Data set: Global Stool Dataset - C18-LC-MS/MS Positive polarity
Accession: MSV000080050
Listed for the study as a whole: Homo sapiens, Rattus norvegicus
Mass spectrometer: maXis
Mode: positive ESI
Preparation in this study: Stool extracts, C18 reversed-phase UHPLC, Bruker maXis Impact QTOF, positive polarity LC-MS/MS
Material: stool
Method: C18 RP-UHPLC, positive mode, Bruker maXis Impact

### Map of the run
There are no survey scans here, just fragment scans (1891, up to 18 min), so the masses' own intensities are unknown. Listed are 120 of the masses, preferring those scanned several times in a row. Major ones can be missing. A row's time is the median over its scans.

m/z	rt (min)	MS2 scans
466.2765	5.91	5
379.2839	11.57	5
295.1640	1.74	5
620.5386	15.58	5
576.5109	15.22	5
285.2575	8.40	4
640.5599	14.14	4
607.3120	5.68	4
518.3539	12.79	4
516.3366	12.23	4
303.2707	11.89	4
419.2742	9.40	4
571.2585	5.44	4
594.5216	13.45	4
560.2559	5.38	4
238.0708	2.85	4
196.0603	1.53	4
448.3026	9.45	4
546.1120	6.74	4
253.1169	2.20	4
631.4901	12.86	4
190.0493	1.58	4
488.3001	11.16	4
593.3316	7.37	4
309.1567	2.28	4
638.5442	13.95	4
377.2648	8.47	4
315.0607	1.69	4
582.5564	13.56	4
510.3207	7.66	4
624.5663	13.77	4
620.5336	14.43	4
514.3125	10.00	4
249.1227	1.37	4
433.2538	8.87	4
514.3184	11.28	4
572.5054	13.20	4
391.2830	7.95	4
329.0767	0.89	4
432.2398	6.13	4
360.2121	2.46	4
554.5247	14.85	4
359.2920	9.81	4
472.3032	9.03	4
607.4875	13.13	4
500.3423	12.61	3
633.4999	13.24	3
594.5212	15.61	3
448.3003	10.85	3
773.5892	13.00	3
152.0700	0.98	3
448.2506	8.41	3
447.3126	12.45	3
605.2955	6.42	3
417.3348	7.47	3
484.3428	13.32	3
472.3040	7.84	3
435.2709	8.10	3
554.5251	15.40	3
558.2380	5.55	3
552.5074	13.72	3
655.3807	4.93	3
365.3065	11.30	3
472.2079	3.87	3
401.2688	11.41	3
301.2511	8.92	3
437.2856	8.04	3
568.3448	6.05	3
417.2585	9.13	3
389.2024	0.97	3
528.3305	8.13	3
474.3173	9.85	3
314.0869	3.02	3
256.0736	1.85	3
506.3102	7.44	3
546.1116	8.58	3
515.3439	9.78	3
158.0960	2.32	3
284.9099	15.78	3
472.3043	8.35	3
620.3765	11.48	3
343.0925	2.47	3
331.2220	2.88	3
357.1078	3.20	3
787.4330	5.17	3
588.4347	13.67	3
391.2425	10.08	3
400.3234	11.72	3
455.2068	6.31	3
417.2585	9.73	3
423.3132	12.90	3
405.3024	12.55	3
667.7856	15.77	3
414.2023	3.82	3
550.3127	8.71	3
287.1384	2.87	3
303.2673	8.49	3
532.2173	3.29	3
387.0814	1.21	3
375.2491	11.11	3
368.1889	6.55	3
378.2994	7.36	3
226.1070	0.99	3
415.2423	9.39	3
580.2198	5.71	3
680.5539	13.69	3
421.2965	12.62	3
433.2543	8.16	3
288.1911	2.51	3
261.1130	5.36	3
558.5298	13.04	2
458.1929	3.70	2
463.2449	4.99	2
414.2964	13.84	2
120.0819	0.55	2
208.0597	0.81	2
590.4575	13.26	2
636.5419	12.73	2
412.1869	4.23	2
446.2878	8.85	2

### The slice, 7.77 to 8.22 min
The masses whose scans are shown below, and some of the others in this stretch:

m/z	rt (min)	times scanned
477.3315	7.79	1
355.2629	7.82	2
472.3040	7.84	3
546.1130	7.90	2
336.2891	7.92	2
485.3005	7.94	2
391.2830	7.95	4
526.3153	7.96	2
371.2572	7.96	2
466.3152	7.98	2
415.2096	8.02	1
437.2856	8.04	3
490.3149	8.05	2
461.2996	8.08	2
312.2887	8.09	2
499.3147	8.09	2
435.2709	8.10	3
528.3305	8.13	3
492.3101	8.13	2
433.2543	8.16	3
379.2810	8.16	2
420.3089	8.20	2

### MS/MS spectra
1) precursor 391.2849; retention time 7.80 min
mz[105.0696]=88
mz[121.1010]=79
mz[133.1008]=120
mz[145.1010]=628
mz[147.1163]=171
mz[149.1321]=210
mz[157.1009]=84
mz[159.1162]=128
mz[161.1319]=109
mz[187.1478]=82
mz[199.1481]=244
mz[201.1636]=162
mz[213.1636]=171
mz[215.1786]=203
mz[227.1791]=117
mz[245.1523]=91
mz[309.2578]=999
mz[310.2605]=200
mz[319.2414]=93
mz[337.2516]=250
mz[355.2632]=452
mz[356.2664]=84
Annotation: Level 2: 12-Ketolithocholic acid | C24H38O4 | [M+H]+ | C12(C)CCC(O)CC1CCC1C2CC(=O)C2(C)C(C(C)CCC(=O)O)CCC12. Belongs to Steroids and steroid derivatives.
Assigned peaks: 355.2632 = C24H35O2+ (2 H2O lost) | 337.2516 = C24H33O+ (3 H2O lost) | 319.2414 = C24H31+ | 309.2578 = C23H33+ | 245.1523 = C16H21O2+ (C8H18O2 lost) | 227.1791 = C17H23+ (C7H16O4 lost) | 215.1786 = C16H23+ (C8H16O4 lost) | 213.1636 = C16H21+ (C8H18O4 lost) | 201.1636 = C15H21+ (C9H18O4 lost) | 199.1481 = C15H19+ (C9H20O4 lost) | 187.1478 = C14H19+ | 161.1319 = C12H17+ | 159.1162 = C12H15+ | 157.1009 = C12H13+ | 149.1321 = C11H17+ | 147.1163 = C11H15+ | 145.1010 = C11H13+ | 133.1008 = C10H13+ | 121.1010 = C9H13+ | 105.0696 = C8H9+

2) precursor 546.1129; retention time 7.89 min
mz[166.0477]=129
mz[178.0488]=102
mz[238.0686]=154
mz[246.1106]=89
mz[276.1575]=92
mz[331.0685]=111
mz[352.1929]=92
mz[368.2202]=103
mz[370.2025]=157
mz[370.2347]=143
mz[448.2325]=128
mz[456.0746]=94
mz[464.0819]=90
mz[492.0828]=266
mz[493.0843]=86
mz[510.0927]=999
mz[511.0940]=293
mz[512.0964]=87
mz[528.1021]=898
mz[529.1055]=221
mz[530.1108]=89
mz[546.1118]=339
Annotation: Ion C27H20N3O10+, likely [M+H]+ of C27H19N3O10; structure open.
Chance of each structure for C27H19N3O10 [M+H]+: 0.13 O=C(O)c1cc(N=C2C=C(Nc3ccc(O)c(C(=O)O)c3)C(=Nc3ccc(O)c(C(=O)O)c3)C=C2O)ccc1O | 0.87 something else
Assigned peaks: 546.1118 = C27H20N3O10+ precursor | 528.1021 = C27H18N3O9+ (H2O lost) | 510.0927 = C27H16N3O8+ (2 H2O lost) | 492.0828 = C27H14N3O7+ (3 H2O lost) | 331.0685 = C19H11N2O4+ | 238.0686 = C11H12NO5+ | 178.0488 = C9H8NO3+

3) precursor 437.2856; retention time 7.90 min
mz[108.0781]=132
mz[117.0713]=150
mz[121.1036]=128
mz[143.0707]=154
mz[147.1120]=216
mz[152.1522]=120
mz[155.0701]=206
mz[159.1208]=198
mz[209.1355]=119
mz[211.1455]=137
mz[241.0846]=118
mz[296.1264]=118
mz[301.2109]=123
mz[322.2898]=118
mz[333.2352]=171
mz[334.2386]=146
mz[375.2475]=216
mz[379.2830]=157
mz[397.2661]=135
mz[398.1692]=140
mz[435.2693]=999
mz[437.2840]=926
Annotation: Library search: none. No confident formula. Fragments with one fitting formula: 155.0701 C8H11O3+, 147.1120 C6H15N2O2+.

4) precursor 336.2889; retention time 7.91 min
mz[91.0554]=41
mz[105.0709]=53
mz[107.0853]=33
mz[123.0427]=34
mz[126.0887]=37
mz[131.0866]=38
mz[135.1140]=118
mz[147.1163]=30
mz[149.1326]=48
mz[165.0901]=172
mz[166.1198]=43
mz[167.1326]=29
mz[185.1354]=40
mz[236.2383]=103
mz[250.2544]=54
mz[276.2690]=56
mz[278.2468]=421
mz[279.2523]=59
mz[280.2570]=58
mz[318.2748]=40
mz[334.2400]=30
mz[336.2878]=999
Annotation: Tentative composition C21H38NO2+. A better scan would help confirm this.
Assigned peaks: 336.2878 = C21H38NO2+ precursor | 278.2468 = C18H32NO+ (C3H6O lost) | 276.2690 = C19H34N+ (C2H4O2 lost) | 165.0901 = C10H13O2+ (C11H25N lost) | 149.1326 = C11H17+ (C10H21NO2 lost) | 147.1163 = C11H15+ (C10H23NO2 lost) | 123.0427 = C7H7O2+ | 107.0853 = C8H11+

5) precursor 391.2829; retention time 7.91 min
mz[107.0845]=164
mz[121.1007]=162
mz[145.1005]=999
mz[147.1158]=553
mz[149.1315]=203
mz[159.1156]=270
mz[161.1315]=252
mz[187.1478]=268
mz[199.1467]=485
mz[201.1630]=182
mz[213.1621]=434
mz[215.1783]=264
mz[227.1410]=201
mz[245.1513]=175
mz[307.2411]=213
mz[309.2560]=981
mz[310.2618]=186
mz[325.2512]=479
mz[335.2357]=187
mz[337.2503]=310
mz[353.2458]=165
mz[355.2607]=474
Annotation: [M+H]+ of C24H38O4. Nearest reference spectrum 12-Ketolithocholic acid, CC(CCC(=O)O)C1CCC2C3CCC4CC(O)CCC4(C)C3CC(=O)C12C; the fit is partial, so an isomer is as likely. Class: Lipids and lipid-like molecules / Steroids and steroid derivatives.
Assigned peaks: 355.2607 = C24H35O2+ (2 H2O lost) | 337.2503 = C24H33O+ (3 H2O lost) | 309.2560 = C23H33+ | 245.1513 = C16H21O2+ (C8H18O2 lost) | 215.1783 = C16H23+ (C8H16O4 lost) | 213.1621 = C16H21+ (C8H18O4 lost) | 201.1630 = C15H21+ (C9H18O4 lost) | 199.1467 = C15H19+ (C9H20O4 lost) | 187.1478 = C14H19+ | 161.1315 = C12H17+ | 159.1156 = C12H15+ | 149.1315 = C11H17+ | 147.1158 = C11H15+ | 145.1005 = C11H13+ | 121.1007 = C9H13+ | 107.0845 = C8H11+

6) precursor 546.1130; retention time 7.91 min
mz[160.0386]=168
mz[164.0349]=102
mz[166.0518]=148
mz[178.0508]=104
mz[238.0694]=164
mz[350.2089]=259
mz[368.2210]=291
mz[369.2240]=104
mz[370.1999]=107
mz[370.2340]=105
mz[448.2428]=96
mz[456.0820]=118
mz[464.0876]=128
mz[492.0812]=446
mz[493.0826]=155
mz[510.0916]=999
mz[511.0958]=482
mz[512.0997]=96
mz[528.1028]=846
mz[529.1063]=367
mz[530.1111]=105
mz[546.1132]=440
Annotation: Ion C27H20N3O10+, likely [M+H]+ of C27H19N3O10; structure open.
Chance of each structure for C27H19N3O10 [M+H]+: 0.13 O=C(O)c1cc(N=C2C=C(Nc3ccc(O)c(C(=O)O)c3)C(=Nc3ccc(O)c(C(=O)O)c3)C=C2O)ccc1O | 0.87 something else
Assigned peaks: 546.1132 = C27H20N3O10+ precursor | 528.1028 = C27H18N3O9+ (H2O lost) | 510.0916 = C27H16N3O8+ (2 H2O lost) | 492.0812 = C27H14N3O7+ (3 H2O lost) | 464.0876 = C26H14N3O6+ | 456.0820 = C24H14N3O7+ (C3H6O3 lost) | 238.0694 = C11H12NO5+ | 166.0518 = C11H6N2+• | 160.0386 = C9H6NO2+

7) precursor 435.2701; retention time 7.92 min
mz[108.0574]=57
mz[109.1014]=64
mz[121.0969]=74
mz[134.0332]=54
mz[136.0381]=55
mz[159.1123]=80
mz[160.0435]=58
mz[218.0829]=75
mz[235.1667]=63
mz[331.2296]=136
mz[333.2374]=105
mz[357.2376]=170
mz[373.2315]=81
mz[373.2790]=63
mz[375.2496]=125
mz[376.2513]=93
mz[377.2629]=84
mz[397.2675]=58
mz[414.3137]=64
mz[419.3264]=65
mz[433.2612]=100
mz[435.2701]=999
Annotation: Tentative composition C23H40NaO6+.

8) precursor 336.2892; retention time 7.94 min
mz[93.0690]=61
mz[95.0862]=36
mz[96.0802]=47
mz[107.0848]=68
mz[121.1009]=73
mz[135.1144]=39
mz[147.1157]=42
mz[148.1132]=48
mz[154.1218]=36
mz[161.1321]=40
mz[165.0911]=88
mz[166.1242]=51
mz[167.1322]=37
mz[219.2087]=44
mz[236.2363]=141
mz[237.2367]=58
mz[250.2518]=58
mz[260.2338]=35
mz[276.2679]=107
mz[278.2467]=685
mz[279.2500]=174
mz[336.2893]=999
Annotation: Tentative composition C21H38NO2+. A better scan would help confirm this.
Assigned peaks: 336.2893 = C21H38NO2+ precursor | 278.2467 = C18H32NO+ (C3H6O lost) | 276.2679 = C19H34N+ (C2H4O2 lost) | 250.2518 = C17H32N+ (C4H6O2 lost) | 236.2363 = C16H30N+ (C5H8O2 lost) | 219.2087 = C16H27+ (C5H11NO2 lost) | 165.0911 = C10H13O2+ (C11H25N lost) | 161.1321 = C12H17+ (C9H21NO2 lost) | 154.1218 = C9H16NO+ (C12H22O lost) | 147.1157 = C11H15+ (C10H23NO2 lost) | 121.1009 = C9H13+ | 107.0848 = C8H11+ | 96.0802 = C6H10N+ | 93.0690 = C7H9+

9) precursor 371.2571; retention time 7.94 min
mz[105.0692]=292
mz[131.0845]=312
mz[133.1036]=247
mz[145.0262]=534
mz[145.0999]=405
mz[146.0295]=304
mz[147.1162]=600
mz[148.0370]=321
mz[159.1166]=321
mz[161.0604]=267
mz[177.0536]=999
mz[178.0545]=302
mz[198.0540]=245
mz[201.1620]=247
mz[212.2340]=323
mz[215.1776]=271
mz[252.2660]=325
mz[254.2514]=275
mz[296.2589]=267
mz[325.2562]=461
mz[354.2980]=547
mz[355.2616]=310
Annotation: Tentative composition C24H35O3+. Much of the strong signal is not assigned to this ion.

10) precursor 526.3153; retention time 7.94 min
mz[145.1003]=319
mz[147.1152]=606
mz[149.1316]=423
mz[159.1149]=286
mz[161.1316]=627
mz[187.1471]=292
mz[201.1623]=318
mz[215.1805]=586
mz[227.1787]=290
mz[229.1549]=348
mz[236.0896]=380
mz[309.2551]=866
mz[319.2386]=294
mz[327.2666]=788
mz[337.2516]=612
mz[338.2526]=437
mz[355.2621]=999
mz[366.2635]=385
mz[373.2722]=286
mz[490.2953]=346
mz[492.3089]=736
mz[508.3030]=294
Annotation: Level 4: C28H48NO6S+.
Assigned peaks: 490.2953 = C28H44NO4S+ (2 H2O lost) | 373.2722 = C24H37O3+ (C4H11NO3S lost) | 355.2621 = C24H35O2+ | 338.2526 = C16H36NO6+ (C12H12S lost) | 327.2666 = C23H35O+ (C5H13NO5S lost) | 309.2551 = C23H33+ | 236.0896 = C12H14NO4+ | 227.1787 = C17H23+ | 215.1805 = C13H27S+ | 201.1623 = C15H21+ | 187.1471 = C14H19+ | 161.1316 = C12H17+ | 149.1316 = C11H17+ | 147.1152 = C11H15+ | 145.1003 = C11H13+

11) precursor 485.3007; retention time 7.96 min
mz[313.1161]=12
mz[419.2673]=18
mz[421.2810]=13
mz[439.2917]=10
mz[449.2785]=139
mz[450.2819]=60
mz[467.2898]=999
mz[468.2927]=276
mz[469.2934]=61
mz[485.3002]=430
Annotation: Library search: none. No confident formula. Mass differences fit H2O to 467.2898, 2 H2O to 449.2785.

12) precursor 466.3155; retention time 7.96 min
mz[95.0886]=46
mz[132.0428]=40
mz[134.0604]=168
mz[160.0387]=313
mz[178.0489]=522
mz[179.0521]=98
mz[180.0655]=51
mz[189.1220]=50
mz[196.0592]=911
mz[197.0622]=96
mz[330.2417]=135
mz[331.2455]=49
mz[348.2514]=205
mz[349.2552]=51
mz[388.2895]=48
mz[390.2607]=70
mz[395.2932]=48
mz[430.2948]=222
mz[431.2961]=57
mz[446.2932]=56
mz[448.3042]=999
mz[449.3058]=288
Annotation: Ion C26H44NO6+, likely [M+H]+ of C26H43NO6; structure open.
Assigned peaks: 448.3042 = C26H42NO5+ (H2O lost) | 430.2948 = C26H40NO4+ (2 H2O lost) | 390.2607 = C23H36NO4+ (C3H8O2 lost) | 348.2514 = C21H34NO3+ (C5H10O3 lost) | 330.2417 = C21H32NO2+ (C5H12O4 lost) | 196.0592 = C9H10NO4+ | 180.0655 = C9H10NO3+ | 178.0489 = C9H8NO3+ | 160.0387 = C9H6NO2+ | 134.0604 = C8H8NO+ | 132.0428 = C8H6NO+

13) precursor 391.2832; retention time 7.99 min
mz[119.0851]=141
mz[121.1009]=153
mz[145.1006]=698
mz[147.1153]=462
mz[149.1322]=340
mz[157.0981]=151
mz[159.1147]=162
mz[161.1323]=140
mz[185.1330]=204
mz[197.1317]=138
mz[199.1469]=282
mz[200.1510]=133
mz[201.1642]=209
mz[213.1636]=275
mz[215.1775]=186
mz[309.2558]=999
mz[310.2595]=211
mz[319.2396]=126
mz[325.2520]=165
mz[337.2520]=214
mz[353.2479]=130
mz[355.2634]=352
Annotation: [M+H]+ of C24H38O4. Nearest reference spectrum 12-Ketolithocholic acid, C1(O)CCC2(C)C(CCC3C2CC(=O)C2(C)C(C(C)CCC(=O)O)CCC32)C1; the fit is partial, so an isomer is as likely. Compound class: Lipids and lipid-like molecules / Steroids and steroid derivatives.
Assigned peaks: 355.2634 = C24H35O2+ (2 H2O lost) | 337.2520 = C24H33O+ (3 H2O lost) | 319.2396 = C24H31+ | 309.2558 = C23H33+ | 215.1775 = C16H23+ (C8H16O4 lost) | 213.1636 = C16H21+ (C8H18O4 lost) | 201.1642 = C15H21+ (C9H18O4 lost) | 199.1469 = C15H19+ (C9H20O4 lost) | 161.1323 = C12H17+ | 149.1322 = C11H17+ | 147.1153 = C11H15+ | 145.1006 = C11H13+ | 121.1009 = C9H13+ | 119.0851 = C9H11+

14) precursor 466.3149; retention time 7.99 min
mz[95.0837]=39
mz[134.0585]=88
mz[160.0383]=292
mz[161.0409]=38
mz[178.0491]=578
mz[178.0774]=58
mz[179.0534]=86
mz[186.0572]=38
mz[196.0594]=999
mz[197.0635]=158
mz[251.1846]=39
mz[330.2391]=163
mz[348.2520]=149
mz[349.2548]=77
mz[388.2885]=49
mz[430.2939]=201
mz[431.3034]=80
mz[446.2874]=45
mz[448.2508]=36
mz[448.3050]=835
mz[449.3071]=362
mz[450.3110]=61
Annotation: Composition C26H44NO6+; not identified further.
Assigned peaks: 448.3050 = C26H42NO5+ (H2O lost) | 430.2939 = C26H40NO4+ (2 H2O lost) | 349.2548 = C18H37O6+ (C8H7N lost) | 348.2520 = C21H34NO3+ (C5H10O3 lost) | 196.0594 = C9H10NO4+ | 178.0491 = C9H8NO3+ | 160.0383 = C9H6NO2+ | 134.0585 = C8H8NO+

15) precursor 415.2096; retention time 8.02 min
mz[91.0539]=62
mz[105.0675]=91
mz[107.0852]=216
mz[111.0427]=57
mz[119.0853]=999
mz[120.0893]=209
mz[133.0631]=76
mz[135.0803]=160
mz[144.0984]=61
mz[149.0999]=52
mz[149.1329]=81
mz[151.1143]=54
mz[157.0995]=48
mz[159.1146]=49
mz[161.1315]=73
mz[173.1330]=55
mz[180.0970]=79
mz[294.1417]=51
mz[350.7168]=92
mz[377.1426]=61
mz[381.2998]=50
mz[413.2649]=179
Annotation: Ion C24H31O6+, likely [M+H]+ of C24H30O6; structure open.
Chance of each structure: 0.20 Dimethyldibenzylidene sorbitol, Cc1ccc(C2OC3COC(c4ccc(C)c(C)c4)OC3C(C(O)CO)O2)cc1C as [M+H]+ | 0.09 Gelomulide O, CC(=O)OC1CC(OC(C)=O)C2(C)C(CCC34OC3C3=C(C)C(=O)OC3CC42)C1(C)C as [M+H-H2O]+ | 0.71 something else
Assigned peaks: 161.1315 = C12H17+ | 157.0995 = C12H13+ | 149.1329 = C11H17+ | 135.0803 = C9H11O+ | 133.0631 = C9H9O+ | 119.0853 = C9H11+ | 111.0427 = C6H7O2+ | 107.0852 = C8H11+ | 91.0539 = C7H7+

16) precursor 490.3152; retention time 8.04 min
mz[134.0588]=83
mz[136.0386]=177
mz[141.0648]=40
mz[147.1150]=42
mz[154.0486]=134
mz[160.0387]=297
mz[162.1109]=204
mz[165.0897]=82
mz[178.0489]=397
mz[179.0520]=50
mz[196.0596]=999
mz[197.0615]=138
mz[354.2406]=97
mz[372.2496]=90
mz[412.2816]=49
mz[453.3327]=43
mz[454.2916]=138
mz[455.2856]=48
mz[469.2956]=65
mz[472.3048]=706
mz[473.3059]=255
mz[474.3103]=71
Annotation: Precursor ion composition C28H44NO6+; no structure assigned.
Assigned peaks: 472.3048 = C28H42NO5+ (H2O lost) | 454.2916 = C28H40NO4+ (2 H2O lost) | 412.2816 = C26H38NO3+ (C2H6O3 lost) | 354.2406 = C23H32NO2+ (C5H12O4 lost) | 196.0596 = C9H10NO4+ | 178.0489 = C9H8NO3+ | 165.0897 = C10H13O2+ | 162.1109 = C7H16NO3+ | 160.0387 = C9H6NO2+ | 154.0486 = C7H8NO3+ | 136.0386 = C7H6NO2+ | 134.0588 = C8H8NO+

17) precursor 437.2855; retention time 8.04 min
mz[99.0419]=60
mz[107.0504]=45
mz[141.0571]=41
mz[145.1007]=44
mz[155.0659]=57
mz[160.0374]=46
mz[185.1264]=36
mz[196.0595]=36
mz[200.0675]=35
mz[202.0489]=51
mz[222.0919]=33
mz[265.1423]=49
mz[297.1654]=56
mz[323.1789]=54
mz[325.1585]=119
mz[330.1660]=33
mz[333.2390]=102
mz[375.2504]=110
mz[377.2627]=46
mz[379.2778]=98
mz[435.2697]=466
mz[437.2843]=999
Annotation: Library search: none. No confident formula. Fragments with one fitting formula: 145.1007 C11H13+.

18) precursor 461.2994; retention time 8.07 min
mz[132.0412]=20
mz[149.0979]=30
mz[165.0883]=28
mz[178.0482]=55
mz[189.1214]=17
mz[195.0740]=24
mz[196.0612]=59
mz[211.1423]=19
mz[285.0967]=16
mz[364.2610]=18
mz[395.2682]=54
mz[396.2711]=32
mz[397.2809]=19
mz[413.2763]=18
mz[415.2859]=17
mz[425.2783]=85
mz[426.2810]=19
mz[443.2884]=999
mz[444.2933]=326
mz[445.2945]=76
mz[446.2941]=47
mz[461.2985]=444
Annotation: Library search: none. Candidate ion formulas, none certain: C26H41N2O5+ 0.81. The first would be C26H40N2O5 as [M+H]+. Under C26H41N2O5+: assigned product ions: 443.2884 C26H39N2O4+, 425.2783 C26H37N2O3+, 395.2682 C25H35N2O2+, 178.0482 C9H8NO3+. Mass differences fit H2O to 443.2884.

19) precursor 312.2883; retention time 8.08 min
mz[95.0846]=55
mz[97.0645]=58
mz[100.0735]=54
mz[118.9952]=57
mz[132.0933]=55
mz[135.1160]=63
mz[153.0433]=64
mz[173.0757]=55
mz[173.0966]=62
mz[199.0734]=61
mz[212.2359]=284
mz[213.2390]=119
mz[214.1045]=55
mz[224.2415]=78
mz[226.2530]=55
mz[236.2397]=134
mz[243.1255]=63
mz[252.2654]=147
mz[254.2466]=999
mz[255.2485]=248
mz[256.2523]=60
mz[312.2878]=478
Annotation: Ion C19H38NO2+, likely [M+H]+ of C19H37NO2; structure open.
Assigned peaks: 312.2878 = C19H38NO2+ precursor | 254.2466 = C16H32NO+ (C3H6O lost) | 226.2530 = C15H32N+ (C4H6O2 lost) | 212.2359 = C14H30N+ (C5H8O2 lost) | 135.1160 = C10H15+ | 97.0645 = C6H9O+ | 95.0846 = C7H11+

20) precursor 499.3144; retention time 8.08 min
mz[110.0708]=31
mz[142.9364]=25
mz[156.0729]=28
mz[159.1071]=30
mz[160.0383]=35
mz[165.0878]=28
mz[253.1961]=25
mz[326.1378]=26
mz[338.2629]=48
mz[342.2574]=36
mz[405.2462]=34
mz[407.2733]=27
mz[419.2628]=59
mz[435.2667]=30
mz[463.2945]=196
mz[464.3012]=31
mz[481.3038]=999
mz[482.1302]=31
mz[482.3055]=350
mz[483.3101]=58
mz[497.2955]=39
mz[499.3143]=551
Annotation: Tentative composition C29H43N2O5+.
Assigned peaks: 499.3143 = C29H43N2O5+ precursor | 481.3038 = C29H41N2O4+ (H2O lost) | 463.2945 = C29H39N2O3+ (2 H2O lost)

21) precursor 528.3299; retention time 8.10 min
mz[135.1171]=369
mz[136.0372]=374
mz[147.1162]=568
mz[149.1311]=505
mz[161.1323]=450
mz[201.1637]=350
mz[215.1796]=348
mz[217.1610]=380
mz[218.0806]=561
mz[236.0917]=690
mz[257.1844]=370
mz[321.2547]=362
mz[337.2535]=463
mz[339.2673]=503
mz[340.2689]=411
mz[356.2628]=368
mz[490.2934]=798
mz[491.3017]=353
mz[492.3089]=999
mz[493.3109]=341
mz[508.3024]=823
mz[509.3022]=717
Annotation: Ion C31H46NO6+, likely [M+H]+ of C31H45NO6; structure open. Class: Steroids and steroid derivatives.
Chance of each structure for C31H45NO6 [M+H]+: 0.16 CC(CCC(=O)Nc1ccc(O)c(C(=O)O)c1)C1CCC2C3C(O)CC4CC(O)CCC4(C)C3CCC12C | 0.84 something else
Assigned peaks: 492.3089 = C31H42NO4+ (2 H2O lost) | 491.3017 = C31H41NO4+• | 339.2673 = C24H35O+ (C7H11NO5 lost) | 321.2547 = C24H33+ | 236.0917 = C12H14NO4+ | 218.0806 = C12H12NO3+ | 215.1796 = C16H23+ | 201.1637 = C15H21+ | 161.1323 = C12H17+ | 149.1311 = C11H17+ | 147.1162 = C11H15+ | 135.1171 = C10H15+

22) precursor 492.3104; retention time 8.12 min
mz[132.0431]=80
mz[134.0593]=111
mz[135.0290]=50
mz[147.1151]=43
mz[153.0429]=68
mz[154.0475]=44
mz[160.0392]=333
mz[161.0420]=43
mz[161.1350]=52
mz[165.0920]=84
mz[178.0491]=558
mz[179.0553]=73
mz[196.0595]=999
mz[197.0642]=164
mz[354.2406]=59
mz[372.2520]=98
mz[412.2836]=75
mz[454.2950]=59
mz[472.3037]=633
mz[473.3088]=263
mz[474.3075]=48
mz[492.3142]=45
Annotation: Composition C31H42NO4+; not identified further. Possibly formed in the source.
Assigned peaks: 492.3142 = C31H42NO4+ precursor | 454.2950 = C28H40NO4+ (C3H2 lost) | 412.2836 = C26H38NO3+ (C5H4O lost) | 372.2520 = C23H34NO3+ (C8H8O lost) | 354.2406 = C23H32NO2+ (C8H10O2 lost) | 196.0595 = C9H10NO4+ | 178.0491 = C9H8NO3+ | 160.0392 = C9H6NO2+ | 147.1151 = C11H15+ | 134.0593 = C8H8NO+ | 132.0431 = C8H6NO+

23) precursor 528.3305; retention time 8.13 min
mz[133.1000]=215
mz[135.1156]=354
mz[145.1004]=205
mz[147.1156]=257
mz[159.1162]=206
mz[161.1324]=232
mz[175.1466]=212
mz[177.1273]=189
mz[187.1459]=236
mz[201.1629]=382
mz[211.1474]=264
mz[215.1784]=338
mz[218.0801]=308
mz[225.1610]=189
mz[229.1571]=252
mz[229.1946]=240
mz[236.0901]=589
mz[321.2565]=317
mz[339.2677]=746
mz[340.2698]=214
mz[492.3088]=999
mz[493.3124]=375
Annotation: Ion C31H46NO6+, likely [M+H]+ of C31H45NO6; structure open. Class: Steroids and steroid derivatives.
Chance of each structure for C31H45NO6 [M+H]+: 0.18 CC(CCC(=O)Nc1ccc(O)c(C(=O)O)c1)C1CCC2C3CCC4CC(O)CCC4(C)C3CC(O)C12C (in silico) | 0.06 CC(CCC(=O)Nc1ccc(O)c(C(=O)O)c1)C1CCC2C3C(O)CC4CC(O)CCC4(C)C3CCC12C | 0.76 something else
Assigned peaks: 492.3088 = C31H42NO4+ (2 H2O lost) | 339.2677 = C24H35O+ (C7H11NO5 lost) | 321.2565 = C24H33+ | 236.0901 = C12H14NO4+ | 229.1946 = C17H25+ | 229.1571 = C16H21O+ | 218.0801 = C12H12NO3+ | 215.1784 = C16H23+ | 211.1474 = C16H19+ | 201.1629 = C15H21+ | 177.1273 = C12H17O+ | 175.1466 = C13H19+ | 161.1324 = C12H17+ | 159.1162 = C12H15+ | 147.1156 = C11H15+ | 145.1004 = C11H13+ | 135.1156 = C10H15+ | 133.1000 = C10H13+

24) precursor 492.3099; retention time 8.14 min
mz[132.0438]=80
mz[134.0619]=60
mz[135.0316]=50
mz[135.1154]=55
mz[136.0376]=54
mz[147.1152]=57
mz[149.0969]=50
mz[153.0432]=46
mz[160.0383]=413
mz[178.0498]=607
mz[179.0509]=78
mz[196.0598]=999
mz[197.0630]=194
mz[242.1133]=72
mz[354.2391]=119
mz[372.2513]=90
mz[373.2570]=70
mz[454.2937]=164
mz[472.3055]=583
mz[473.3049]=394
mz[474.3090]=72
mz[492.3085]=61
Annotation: Tentative composition C31H42NO4+. Possibly formed in the source.
Assigned peaks: 492.3085 = C31H42NO4+ precursor | 454.2937 = C28H40NO4+ (C3H2 lost) | 372.2513 = C23H34NO3+ (C8H8O lost) | 354.2391 = C23H32NO2+ (C8H10O2 lost) | 196.0598 = C9H10NO4+ | 178.0498 = C9H8NO3+ | 160.0383 = C9H6NO2+ | 147.1152 = C11H15+ | 135.1154 = C10H15+ | 132.0438 = C8H6NO+

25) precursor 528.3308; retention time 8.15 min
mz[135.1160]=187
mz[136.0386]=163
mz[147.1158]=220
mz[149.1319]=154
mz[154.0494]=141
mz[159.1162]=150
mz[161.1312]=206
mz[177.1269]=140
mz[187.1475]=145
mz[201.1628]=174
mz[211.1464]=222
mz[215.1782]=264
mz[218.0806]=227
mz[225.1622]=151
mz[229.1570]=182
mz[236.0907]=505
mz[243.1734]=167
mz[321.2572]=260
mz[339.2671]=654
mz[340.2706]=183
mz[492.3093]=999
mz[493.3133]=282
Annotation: Ion C31H46NO6+, likely [M+H]+ of C31H45NO6; structure open. Class: Steroids and steroid derivatives.
Chance of each structure for C31H45NO6 [M+H]+: 0.18 CC(CCC(=O)Nc1ccc(O)c(C(=O)O)c1)C1CCC2C3CCC4CC(O)CCC4(C)C3CC(O)C12C (in silico) | 0.06 CC(CCC(=O)Nc1ccc(O)c(C(=O)O)c1)C1CCC2C3C(O)CC4CC(O)CCC4(C)C3CCC12C | 0.76 something else
Assigned peaks: 492.3093 = C31H42NO4+ (2 H2O lost) | 339.2671 = C24H35O+ (C7H11NO5 lost) | 321.2572 = C24H33+ | 243.1734 = C17H23O+ | 236.0907 = C12H14NO4+ | 229.1570 = C16H21O+ | 225.1622 = C17H21+ | 218.0806 = C12H12NO3+ | 215.1782 = C16H23+ | 211.1464 = C16H19+ | 201.1628 = C15H21+ | 187.1475 = C14H19+ | 177.1269 = C12H17O+ | 161.1312 = C12H17+ | 159.1162 = C12H15+ | 154.0494 = C7H8NO3+ | 149.1319 = C11H17+ | 147.1158 = C11H15+ | 136.0386 = C7H6NO2+ | 135.1160 = C10H15+

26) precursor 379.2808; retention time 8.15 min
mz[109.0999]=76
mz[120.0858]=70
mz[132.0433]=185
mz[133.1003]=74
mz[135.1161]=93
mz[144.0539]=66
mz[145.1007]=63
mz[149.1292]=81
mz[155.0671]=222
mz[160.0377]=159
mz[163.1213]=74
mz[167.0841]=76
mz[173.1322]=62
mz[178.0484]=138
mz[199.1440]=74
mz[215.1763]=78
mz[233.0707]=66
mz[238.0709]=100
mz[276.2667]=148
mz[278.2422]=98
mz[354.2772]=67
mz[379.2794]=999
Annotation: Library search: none. No confident formula. Fragments with one fitting formula: 173.1322 C13H17+, 145.1007 C11H13+, 135.1161 C10H15+, 133.1003 C10H13+.

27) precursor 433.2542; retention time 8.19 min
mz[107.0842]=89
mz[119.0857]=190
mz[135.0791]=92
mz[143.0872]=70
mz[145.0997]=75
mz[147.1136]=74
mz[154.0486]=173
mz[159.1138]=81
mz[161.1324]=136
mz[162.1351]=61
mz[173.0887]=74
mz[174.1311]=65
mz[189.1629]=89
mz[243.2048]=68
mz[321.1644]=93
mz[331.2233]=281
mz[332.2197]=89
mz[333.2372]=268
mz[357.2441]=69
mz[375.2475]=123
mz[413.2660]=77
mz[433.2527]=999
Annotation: Tentative composition C23H38NaO6+.
Assigned peaks: 433.2527 = C23H38NaO6+ precursor | 375.2475 = C21H36NaO4+ (C2H2O2 lost) | 333.2372 = C19H34NaO3+ (C4H4O3 lost) | 321.1644 = C16H26NaO5+ (C7H12O lost) | 189.1629 = C14H21+ | 161.1324 = C12H17+ | 145.0997 = C11H13+ | 135.0791 = C9H11O+ | 119.0857 = C9H11+ | 107.0842 = C8H11+

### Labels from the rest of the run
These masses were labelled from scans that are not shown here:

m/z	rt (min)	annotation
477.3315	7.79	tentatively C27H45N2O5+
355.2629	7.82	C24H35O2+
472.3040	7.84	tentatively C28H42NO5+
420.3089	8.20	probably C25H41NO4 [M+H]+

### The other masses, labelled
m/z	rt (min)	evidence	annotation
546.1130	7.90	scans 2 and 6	probably C27H19N3O10 [M+H]+
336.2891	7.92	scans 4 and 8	tentatively C21H38NO2+
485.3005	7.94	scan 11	no label
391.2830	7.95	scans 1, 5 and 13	putatively 12-Ketolithocholic acid, C24H38O4 [M+H]+
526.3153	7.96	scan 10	C28H48NO6S+
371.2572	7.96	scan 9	tentatively C24H35O3+ (the spectrum may be mixed)
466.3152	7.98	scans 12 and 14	probably C26H43NO6 [M+H]+
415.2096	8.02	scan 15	probably C24H30O6 [M+H]+
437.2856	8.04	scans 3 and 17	no label
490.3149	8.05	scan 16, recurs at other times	C28H44NO6+ (perhaps background, or a peak's tail)
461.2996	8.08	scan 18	no label
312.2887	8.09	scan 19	probably C19H37NO2 [M+H]+
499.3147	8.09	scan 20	tentatively C29H43N2O5+
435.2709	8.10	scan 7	tentatively C23H40NaO6+
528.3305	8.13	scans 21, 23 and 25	probably C31H45NO6 [M+H]+
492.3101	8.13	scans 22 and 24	probably C31H42NO4+
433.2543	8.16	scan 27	tentatively C23H38NaO6+
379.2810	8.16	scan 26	no label